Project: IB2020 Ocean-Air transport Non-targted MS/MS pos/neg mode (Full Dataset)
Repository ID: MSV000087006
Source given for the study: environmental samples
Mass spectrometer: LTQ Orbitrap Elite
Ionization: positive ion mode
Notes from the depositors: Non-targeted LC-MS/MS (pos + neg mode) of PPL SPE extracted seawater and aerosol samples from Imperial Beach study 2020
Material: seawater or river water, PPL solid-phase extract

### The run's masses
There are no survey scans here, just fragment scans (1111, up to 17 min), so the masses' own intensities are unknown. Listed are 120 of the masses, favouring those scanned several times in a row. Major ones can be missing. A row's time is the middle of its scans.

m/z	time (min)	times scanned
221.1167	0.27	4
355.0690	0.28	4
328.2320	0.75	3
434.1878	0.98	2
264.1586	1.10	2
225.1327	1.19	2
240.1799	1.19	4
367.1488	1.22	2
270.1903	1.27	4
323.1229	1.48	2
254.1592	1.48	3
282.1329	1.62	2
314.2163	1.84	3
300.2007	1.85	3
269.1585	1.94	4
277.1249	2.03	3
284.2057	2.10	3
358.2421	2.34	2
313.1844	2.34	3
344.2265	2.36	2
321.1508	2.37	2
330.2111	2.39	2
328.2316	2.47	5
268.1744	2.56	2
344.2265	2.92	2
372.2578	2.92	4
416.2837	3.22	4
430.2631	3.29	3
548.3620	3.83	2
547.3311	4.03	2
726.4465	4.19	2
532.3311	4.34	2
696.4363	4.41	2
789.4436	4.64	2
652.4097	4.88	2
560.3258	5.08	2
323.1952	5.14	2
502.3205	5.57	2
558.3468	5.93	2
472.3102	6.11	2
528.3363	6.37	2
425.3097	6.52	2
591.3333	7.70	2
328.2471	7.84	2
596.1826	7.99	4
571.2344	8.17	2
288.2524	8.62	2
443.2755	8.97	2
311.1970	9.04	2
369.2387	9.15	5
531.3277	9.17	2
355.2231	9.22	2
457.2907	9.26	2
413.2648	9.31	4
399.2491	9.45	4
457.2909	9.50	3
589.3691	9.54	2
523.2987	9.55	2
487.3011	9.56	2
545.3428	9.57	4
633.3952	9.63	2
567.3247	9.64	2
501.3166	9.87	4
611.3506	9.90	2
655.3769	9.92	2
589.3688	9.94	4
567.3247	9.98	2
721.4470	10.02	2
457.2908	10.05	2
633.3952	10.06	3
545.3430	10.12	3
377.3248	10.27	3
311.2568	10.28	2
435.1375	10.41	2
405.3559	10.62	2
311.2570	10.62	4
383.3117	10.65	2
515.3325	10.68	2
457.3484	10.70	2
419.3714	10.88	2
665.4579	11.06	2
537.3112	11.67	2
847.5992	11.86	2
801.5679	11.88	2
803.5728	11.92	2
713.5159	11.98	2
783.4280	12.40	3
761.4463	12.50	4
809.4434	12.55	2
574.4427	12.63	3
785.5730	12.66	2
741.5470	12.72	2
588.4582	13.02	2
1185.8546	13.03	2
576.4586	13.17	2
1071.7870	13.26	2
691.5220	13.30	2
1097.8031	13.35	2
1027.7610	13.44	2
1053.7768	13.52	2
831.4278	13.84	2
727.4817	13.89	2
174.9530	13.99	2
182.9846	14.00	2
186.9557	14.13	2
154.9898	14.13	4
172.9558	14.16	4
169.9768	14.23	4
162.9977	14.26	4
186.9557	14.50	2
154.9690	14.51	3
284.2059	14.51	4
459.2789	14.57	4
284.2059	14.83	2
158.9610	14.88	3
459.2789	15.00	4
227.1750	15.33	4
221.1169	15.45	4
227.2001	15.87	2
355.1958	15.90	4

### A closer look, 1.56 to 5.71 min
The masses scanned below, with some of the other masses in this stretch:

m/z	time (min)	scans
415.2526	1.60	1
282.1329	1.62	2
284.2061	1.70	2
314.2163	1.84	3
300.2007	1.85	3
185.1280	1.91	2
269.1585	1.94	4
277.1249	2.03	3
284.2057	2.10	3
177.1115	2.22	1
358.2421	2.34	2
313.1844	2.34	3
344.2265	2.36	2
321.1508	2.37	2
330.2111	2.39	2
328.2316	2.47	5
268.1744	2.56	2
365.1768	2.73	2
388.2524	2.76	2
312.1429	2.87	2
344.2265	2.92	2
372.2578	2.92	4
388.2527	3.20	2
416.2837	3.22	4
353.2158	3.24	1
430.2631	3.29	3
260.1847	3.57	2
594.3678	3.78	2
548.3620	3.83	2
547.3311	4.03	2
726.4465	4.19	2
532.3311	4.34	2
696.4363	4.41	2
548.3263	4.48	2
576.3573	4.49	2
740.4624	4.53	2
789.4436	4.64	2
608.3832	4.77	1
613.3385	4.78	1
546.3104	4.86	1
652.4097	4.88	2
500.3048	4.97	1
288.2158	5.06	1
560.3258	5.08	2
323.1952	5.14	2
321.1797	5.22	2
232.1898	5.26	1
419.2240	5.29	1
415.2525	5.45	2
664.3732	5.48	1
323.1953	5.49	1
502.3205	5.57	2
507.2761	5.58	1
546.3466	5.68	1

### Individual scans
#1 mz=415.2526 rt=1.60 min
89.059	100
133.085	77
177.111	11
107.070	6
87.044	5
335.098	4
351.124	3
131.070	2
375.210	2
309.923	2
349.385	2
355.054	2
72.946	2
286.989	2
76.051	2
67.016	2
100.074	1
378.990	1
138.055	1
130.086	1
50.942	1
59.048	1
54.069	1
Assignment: Tentatively Nonaethylene glycol, OCCOCCOCCOCCOCCOCCOCCOCCOCCO (C18H38O10, [M+H]+). (p = 0.59).
Assigned peaks:
- 87.044 C4H7O2+
- 89.059 C4H9O2+
- 107.070 C4H11O3+
- 133.085 C6H13O3+
- 177.111 C8H17O4+
Candidates for C18H38O10 [M+H]+, with the chance of each:
- Nonaethylene glycol, OCCOCCOCCOCCOCCOCCOCCOCCOCCO 0.59
- none of these 0.41

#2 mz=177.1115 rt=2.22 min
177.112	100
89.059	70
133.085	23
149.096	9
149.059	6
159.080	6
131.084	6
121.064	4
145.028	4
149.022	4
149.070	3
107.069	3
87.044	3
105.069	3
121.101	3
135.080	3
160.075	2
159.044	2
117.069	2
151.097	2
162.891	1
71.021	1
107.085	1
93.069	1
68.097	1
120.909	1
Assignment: The ion is C8H17O4+. (p = 1.00).
Assigned peaks:
- 87.044 C4H7O2+ loss of C4H10O2
- 89.059 C4H9O2+ loss of C4H8O2
- 105.069 C8H9+
- 107.069 C4H11O3+ loss of C4H6O
- 133.085 C6H13O3+ loss of C2H4O
- 177.112 C8H17O4+ (precursor)

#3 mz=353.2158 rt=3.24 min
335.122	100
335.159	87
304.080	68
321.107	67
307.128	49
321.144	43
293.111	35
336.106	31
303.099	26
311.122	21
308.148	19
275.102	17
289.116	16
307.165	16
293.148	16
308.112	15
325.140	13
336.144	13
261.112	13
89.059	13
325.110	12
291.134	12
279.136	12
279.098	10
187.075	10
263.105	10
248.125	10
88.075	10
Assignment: Low-mass fragments fit 89.059 C4H9O2+, 88.075 C4H10NO+.

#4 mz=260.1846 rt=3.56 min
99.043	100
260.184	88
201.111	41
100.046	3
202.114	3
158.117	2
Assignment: The ion is C13H26NO4+. (p = 1.00).
Assigned peaks:
- 99.043 C5H7O2+
- 201.111 C10H17O4+ loss of C3H9N
- 260.184 C13H26NO4+ (precursor)
Candidates for C13H26NO4 [M]+, with the chance of each:
- [4-carboxy-3-(3-methylbutanoyloxy)butyl]-trimethylazanium, CC(C)CC(=O)OC(CC[N+](C)(C)C)CC(=O)O 0.09
- (4-carboxy-3-pentanoyloxybutyl)-trimethylazanium, CCCCC(=O)OC(CC[N+](C)(C)C)CC(=O)O 0.05
- none of these 0.86

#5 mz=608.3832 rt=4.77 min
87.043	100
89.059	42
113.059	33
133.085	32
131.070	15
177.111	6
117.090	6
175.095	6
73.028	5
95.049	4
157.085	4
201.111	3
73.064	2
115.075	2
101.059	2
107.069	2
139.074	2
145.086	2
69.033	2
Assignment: [M+NH4]+ of C26H54O14, probably HO-PEG13-OH, OCCOCCOCCOCCOCCOCCOCCOCCOCCOCCOCCOCCOCCO. (p = 0.79). Class: Organooxygen compounds.
Assigned peaks:
- 73.028 C3H5O2+
- 87.043 C4H7O2+
- 89.059 C4H9O2+ (*CCOCCO)
- 95.049 C6H7O+
- 113.059 C6H9O2+
- 117.090 C6H13O2+
- 131.070 C6H11O3+
- 133.085 C6H13O3+ (*CCOCCOCCO)
- 175.095 C8H15O4+
- 177.111 C8H17O4+ (*CCOCCOCCOCCO)
Candidates for C26H54O14 [M+NH4]+, with the chance of each:
- HO-PEG13-OH, OCCOCCOCCOCCOCCOCCOCCOCCOCCOCCOCCOCCOCCO 0.79
- none of these 0.21

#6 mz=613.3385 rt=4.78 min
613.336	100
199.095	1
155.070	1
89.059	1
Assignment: Appears at about the same time as scan 5, and together they fit one molecule, C26H54O14, as [M+NH4]+ there and [M+Na]+ here. [M+Na]+ of C26H54O14, probably HO-PEG13-OH, OCCOCCOCCOCCOCCOCCOCCOCCOCCOCCOCCOCCOCCO. (p = 0.74). Class: Organooxygen compounds. Another ion of the same compound would help confirm this.
Assigned peaks:
- 89.059 C4H9O2+ (*CCOCCO)
- 155.070 C8H11O3+
- 199.095 C10H15O4+
- 613.336 C26H54NaO14+ (precursor)

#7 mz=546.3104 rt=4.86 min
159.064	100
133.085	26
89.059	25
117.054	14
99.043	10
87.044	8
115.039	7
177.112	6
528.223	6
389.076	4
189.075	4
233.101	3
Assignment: Ion C23H48NO13+, likely [M+NH4]+ of C23H44O13; structure open. A better scan would help confirm this. (p = 0.89).
Assigned peaks:
- 87.044 C4H7O2+
- 89.059 C4H9O2+
- 99.043 C5H7O2+
- 115.039 C5H7O3+
- 117.054 C5H9O3+
- 133.085 C6H13O3+
- 159.064 C7H11O4+

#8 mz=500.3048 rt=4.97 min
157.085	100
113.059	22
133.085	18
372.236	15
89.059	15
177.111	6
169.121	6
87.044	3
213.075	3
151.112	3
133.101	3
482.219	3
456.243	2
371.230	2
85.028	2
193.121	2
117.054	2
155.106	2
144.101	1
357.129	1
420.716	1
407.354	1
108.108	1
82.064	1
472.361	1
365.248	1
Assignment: Ion C22H46NO11+, likely [M+NH4]+ of C22H42O11; structure open. (p = 0.96).
Assigned peaks:
- 89.059 C4H9O2+
- 113.059 C6H9O2+
- 133.085 C6H13O3+
- 157.085 C8H13O3+
- 169.121 C10H17O2+
- 177.111 C8H17O4+
- 372.236 C19H34NO6+

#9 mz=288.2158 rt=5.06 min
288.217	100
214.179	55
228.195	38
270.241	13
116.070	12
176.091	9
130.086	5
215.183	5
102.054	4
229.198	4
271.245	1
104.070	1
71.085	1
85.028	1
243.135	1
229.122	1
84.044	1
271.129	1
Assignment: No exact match. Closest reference: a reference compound, CCCCCCCCCCNC(CC(=O)O)C(=O)O ([M+H]+ 274.2013), shifted by +14.0157 (+CH2). Likely C15H29NO4, observed as [M+H]+. The link is tentative.
Assigned peaks:
- 71.085 C5H11+
- 84.044 C4H6NO+
- 102.054 C4H8NO2+
- 116.070 C5H10NO2+
- 214.179 C12H24NO2+ loss of C3H6O2
- 228.195 C13H26NO2+ loss of C2H4O2
- 288.217 C15H30NO4+ (precursor)

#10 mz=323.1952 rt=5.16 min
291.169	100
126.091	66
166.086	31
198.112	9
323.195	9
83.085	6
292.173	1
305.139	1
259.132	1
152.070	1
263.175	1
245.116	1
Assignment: Ion C17H27N2O4+, likely [M+H]+ of C17H26N2O4; structure open. (p = 0.74).
Assigned peaks:
- 83.085 C6H11+
- 126.091 C7H12NO+
- 166.086 C9H12NO2+
- 198.112 C10H16NO3+
- 291.169 C16H23N2O3+ loss of CH4O
- 323.195 C17H27N2O4+ (precursor)

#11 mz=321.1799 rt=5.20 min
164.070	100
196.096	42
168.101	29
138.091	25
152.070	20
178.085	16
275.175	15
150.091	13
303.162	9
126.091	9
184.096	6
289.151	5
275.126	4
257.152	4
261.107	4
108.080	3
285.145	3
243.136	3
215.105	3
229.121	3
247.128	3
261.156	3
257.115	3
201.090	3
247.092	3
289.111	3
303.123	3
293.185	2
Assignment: The ion is C17H25N2O4+. A better scan would help confirm this. (p = 0.93).
Assigned peaks:
- 126.091 C7H12NO+
- 138.091 C8H12NO+
- 150.091 C9H12NO+
- 152.070 C8H10NO2+
- 164.070 C9H10NO2+
- 168.101 C9H14NO2+
- 178.085 C10H12NO2+
- 184.096 C9H14NO3+
- 196.096 C10H14NO3+
- 275.126 C16H19O4+ loss of CH6N2

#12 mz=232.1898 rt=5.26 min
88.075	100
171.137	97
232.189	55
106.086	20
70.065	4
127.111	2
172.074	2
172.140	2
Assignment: Ion C12H26NO3+, likely [M+H]+ of C12H25NO3; structure open. (p = 1.00). Class: Fatty Acyls.
Assigned peaks:
- 70.065 C4H8N+
- 88.075 C4H10NO+
- 106.086 C4H12NO2+
- 171.137 C10H19O2+ loss of C2H7NO
- 232.189 C12H26NO3+ (precursor)
Candidates for C12H25NO3 [M+H]+, with the chance of each:
- N,N-bis(2-hydroxyethyl)octanamide, CCCCCCCC(=O)N(CCO)CCO 0.41
- 2-(2-hydroxyethylamino)ethyl octanoate, CCCCCCCC(=O)OCCNCCO 0.20
- none of these 0.39

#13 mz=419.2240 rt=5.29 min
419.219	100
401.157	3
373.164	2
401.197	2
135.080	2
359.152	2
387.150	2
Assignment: The ion is C18H36NaO9+. Another ion of the same compound would help confirm this.

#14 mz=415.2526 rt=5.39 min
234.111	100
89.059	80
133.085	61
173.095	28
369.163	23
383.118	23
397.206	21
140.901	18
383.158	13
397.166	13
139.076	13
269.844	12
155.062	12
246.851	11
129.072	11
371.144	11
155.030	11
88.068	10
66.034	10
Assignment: Ion formula probably C18H39O10+.

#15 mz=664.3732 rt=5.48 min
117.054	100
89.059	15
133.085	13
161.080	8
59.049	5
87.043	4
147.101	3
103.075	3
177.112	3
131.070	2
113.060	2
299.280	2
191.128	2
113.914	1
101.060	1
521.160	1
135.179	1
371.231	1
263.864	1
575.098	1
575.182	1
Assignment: Ion C28H58NO16+, likely [M+NH4]+ of C28H54O16; structure open. (p = 1.00).
Assigned peaks:
- 59.049 C3H7O+
- 87.043 C4H7O2+
- 89.059 C4H9O2+
- 117.054 C5H9O3+
- 133.085 C6H13O3+
- 161.080 C7H13O4+
Candidates for C28H54O16 [M+NH4]+, with the chance of each:
- COC(=O)COCCOCCOCCOCCOCCOCCOCCOCCOCCOCCOCCOCC(=O)OC 0.46
- O=C(O)CCOCCOCCOCCOCCOCCOCCOCCOCCOCCOCCOCCOCCC(=O)O 0.20
- none of these 0.34

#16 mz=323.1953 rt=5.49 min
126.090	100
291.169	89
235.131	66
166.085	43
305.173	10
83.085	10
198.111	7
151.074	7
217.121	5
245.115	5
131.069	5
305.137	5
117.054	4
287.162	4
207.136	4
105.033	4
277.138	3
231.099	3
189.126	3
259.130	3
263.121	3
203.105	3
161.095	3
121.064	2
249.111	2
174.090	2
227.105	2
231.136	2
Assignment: Ion formula probably C17H27N2O4+. (p = 0.59).
Assigned peaks:
- 83.085 C6H11+
- 126.090 C7H12NO+
- 131.069 C6H11O3+
- 151.074 C9H11O2+
- 166.085 C9H12NO2+
- 198.111 C10H16NO3+
- 217.121 C14H17O2+
- 235.131 C14H19O3+ loss of C3H8N2O
- 245.115 C15H17O3+
- 291.169 C16H23N2O3+ loss of CH4O

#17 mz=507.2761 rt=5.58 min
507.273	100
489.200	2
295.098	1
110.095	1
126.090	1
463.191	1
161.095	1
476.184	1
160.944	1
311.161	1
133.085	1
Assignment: The ion is C22H44NaO11+. Another ion of the same compound would help confirm this.

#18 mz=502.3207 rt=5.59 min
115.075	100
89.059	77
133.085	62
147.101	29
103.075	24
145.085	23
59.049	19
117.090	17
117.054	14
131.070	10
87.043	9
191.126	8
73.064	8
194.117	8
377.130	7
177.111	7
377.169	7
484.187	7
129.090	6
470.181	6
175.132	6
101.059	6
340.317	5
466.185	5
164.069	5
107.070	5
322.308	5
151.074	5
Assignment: Ion C22H48NO11+, likely [M+NH4]+ of C22H44O11; structure open. A better scan would help confirm this. (p = 0.79).
Assigned peaks:
- 59.049 C3H7O+
- 73.064 C4H9O+
- 87.043 C4H7O2+
- 89.059 C4H9O2+
- 101.059 C5H9O2+
- 103.075 C5H11O2+
- 107.070 C4H11O3+
- 115.075 C6H11O2+
- 117.054 C5H9O3+
- 117.090 C6H13O2+
- 129.090 C7H13O2+
- 131.070 C6H11O3+
- 133.085 C6H13O3+
- 145.085 C7H13O3+
- 147.101 C7H15O3+
- 151.074 C9H11O2+
- 164.069 C9H10NO2+
- 175.132 C9H19O3+
- 177.111 C8H17O4+
- 191.126 C9H19O4+
- 194.117 C11H16NO2+
- 322.308 C21H40NO+

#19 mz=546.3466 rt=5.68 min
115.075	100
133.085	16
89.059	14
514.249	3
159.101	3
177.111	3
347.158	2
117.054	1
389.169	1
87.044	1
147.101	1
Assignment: Ion C24H52NO12+, likely [M+NH4]+ of C24H48O12; structure open. (p = 0.99).
Assigned peaks:
- 89.059 C4H9O2+
- 115.075 C6H11O2+
- 133.085 C6H13O3+
Candidates for C24H48O12 [M+NH4]+, with the chance of each:
- CC(C)C(=O)OCCOCCOCCOCCOCCOCCOCCOCCOCCOCCO 0.34
- CCCC(=O)OCCOCCOCCOCCOCCOCCOCCOCCOCCOCCO (in silico) 0.09
- C=COCCOCCOCCOCCOCCOCCOCCOCCOCCOCCOCCO 0.05
- none of these 0.52

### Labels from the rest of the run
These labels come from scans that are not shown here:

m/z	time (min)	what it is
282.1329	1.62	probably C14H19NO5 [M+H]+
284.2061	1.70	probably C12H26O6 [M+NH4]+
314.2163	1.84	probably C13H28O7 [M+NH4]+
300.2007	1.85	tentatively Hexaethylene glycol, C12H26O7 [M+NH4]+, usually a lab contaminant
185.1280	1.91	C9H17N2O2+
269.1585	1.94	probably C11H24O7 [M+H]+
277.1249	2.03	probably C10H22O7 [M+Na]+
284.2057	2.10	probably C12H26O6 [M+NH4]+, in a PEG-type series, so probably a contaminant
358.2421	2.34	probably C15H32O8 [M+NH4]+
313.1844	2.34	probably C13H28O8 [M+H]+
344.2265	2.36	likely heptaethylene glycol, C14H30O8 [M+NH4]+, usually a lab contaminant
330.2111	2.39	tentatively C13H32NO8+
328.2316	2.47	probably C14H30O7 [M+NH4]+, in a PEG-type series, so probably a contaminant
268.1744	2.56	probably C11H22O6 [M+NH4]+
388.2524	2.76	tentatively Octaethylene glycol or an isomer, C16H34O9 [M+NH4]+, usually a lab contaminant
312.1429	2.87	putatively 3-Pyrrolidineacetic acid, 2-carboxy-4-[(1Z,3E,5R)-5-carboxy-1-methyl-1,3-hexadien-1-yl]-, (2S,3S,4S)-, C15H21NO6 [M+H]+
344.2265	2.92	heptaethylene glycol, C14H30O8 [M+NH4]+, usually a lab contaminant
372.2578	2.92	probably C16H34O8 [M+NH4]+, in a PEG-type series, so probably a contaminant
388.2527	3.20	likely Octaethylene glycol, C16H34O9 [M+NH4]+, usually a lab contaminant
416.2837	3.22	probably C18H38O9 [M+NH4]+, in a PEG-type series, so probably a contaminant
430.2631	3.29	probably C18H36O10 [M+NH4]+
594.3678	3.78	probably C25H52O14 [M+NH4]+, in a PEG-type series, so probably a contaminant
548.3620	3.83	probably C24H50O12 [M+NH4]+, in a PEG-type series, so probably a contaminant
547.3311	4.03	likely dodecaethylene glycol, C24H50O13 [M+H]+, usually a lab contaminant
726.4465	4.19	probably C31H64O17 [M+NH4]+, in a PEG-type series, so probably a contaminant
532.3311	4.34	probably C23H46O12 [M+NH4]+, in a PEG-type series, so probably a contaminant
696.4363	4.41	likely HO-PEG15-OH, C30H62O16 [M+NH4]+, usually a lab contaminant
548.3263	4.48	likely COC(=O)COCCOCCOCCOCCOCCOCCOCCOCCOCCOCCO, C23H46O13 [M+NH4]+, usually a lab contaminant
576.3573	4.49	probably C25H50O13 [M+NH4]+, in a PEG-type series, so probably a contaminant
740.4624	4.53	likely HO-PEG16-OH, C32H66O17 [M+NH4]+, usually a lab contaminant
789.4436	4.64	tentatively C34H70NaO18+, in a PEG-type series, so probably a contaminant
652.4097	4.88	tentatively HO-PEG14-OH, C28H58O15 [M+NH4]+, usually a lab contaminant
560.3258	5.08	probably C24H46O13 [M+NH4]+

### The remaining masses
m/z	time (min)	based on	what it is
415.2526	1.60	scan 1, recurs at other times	tentatively Nonaethylene glycol, C18H38O10 [M+H]+, usually a lab contaminant (perhaps background, or a peak's tail)
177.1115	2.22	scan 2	C8H17O4+
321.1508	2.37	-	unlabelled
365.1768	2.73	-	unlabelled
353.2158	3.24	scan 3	unlabelled
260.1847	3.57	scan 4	C13H26NO4+
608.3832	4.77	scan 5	likely HO-PEG13-OH, C26H54O14 [M+NH4]+, usually a lab contaminant
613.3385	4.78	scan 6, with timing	probably [M+Na]+ of the molecule that gives 608.3832 (likely HO-PEG13-OH), usually a lab contaminant
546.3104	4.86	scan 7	probably C23H44O13 [M+NH4]+
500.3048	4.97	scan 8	probably C22H42O11 [M+NH4]+
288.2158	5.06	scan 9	probably C15H29NO4 [M+H]+
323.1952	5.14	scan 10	probably C17H26N2O4 [M+H]+
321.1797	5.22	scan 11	probably C17H25N2O4+
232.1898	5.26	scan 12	probably C12H25NO3 [M+H]+
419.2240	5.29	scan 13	probably C18H36NaO9+
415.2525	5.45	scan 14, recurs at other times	tentatively C18H39O10+ (perhaps background, or a peak's tail)
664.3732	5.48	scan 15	probably C28H54O16 [M+NH4]+
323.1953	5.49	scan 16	tentatively C17H27N2O4+
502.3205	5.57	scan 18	probably C22H44O11 [M+NH4]+
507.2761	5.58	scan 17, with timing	probably [M+Na]+ of the molecule that gives 502.3205 (C22H44O11)
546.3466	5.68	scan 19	probably C24H48O12 [M+NH4]+

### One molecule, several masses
- At 4.77 min, 2 masses probably come from one molecule, likely HO-PEG13-OH (C26H54O14), usually a lab contaminant: 608.3832 [M+NH4]+ and 613.3385 [M+Na]+.
- At 5.57 min, 2 masses probably come from one molecule, C22H44O11: 502.3205 [M+NH4]+ and 507.2761 [M+Na]+.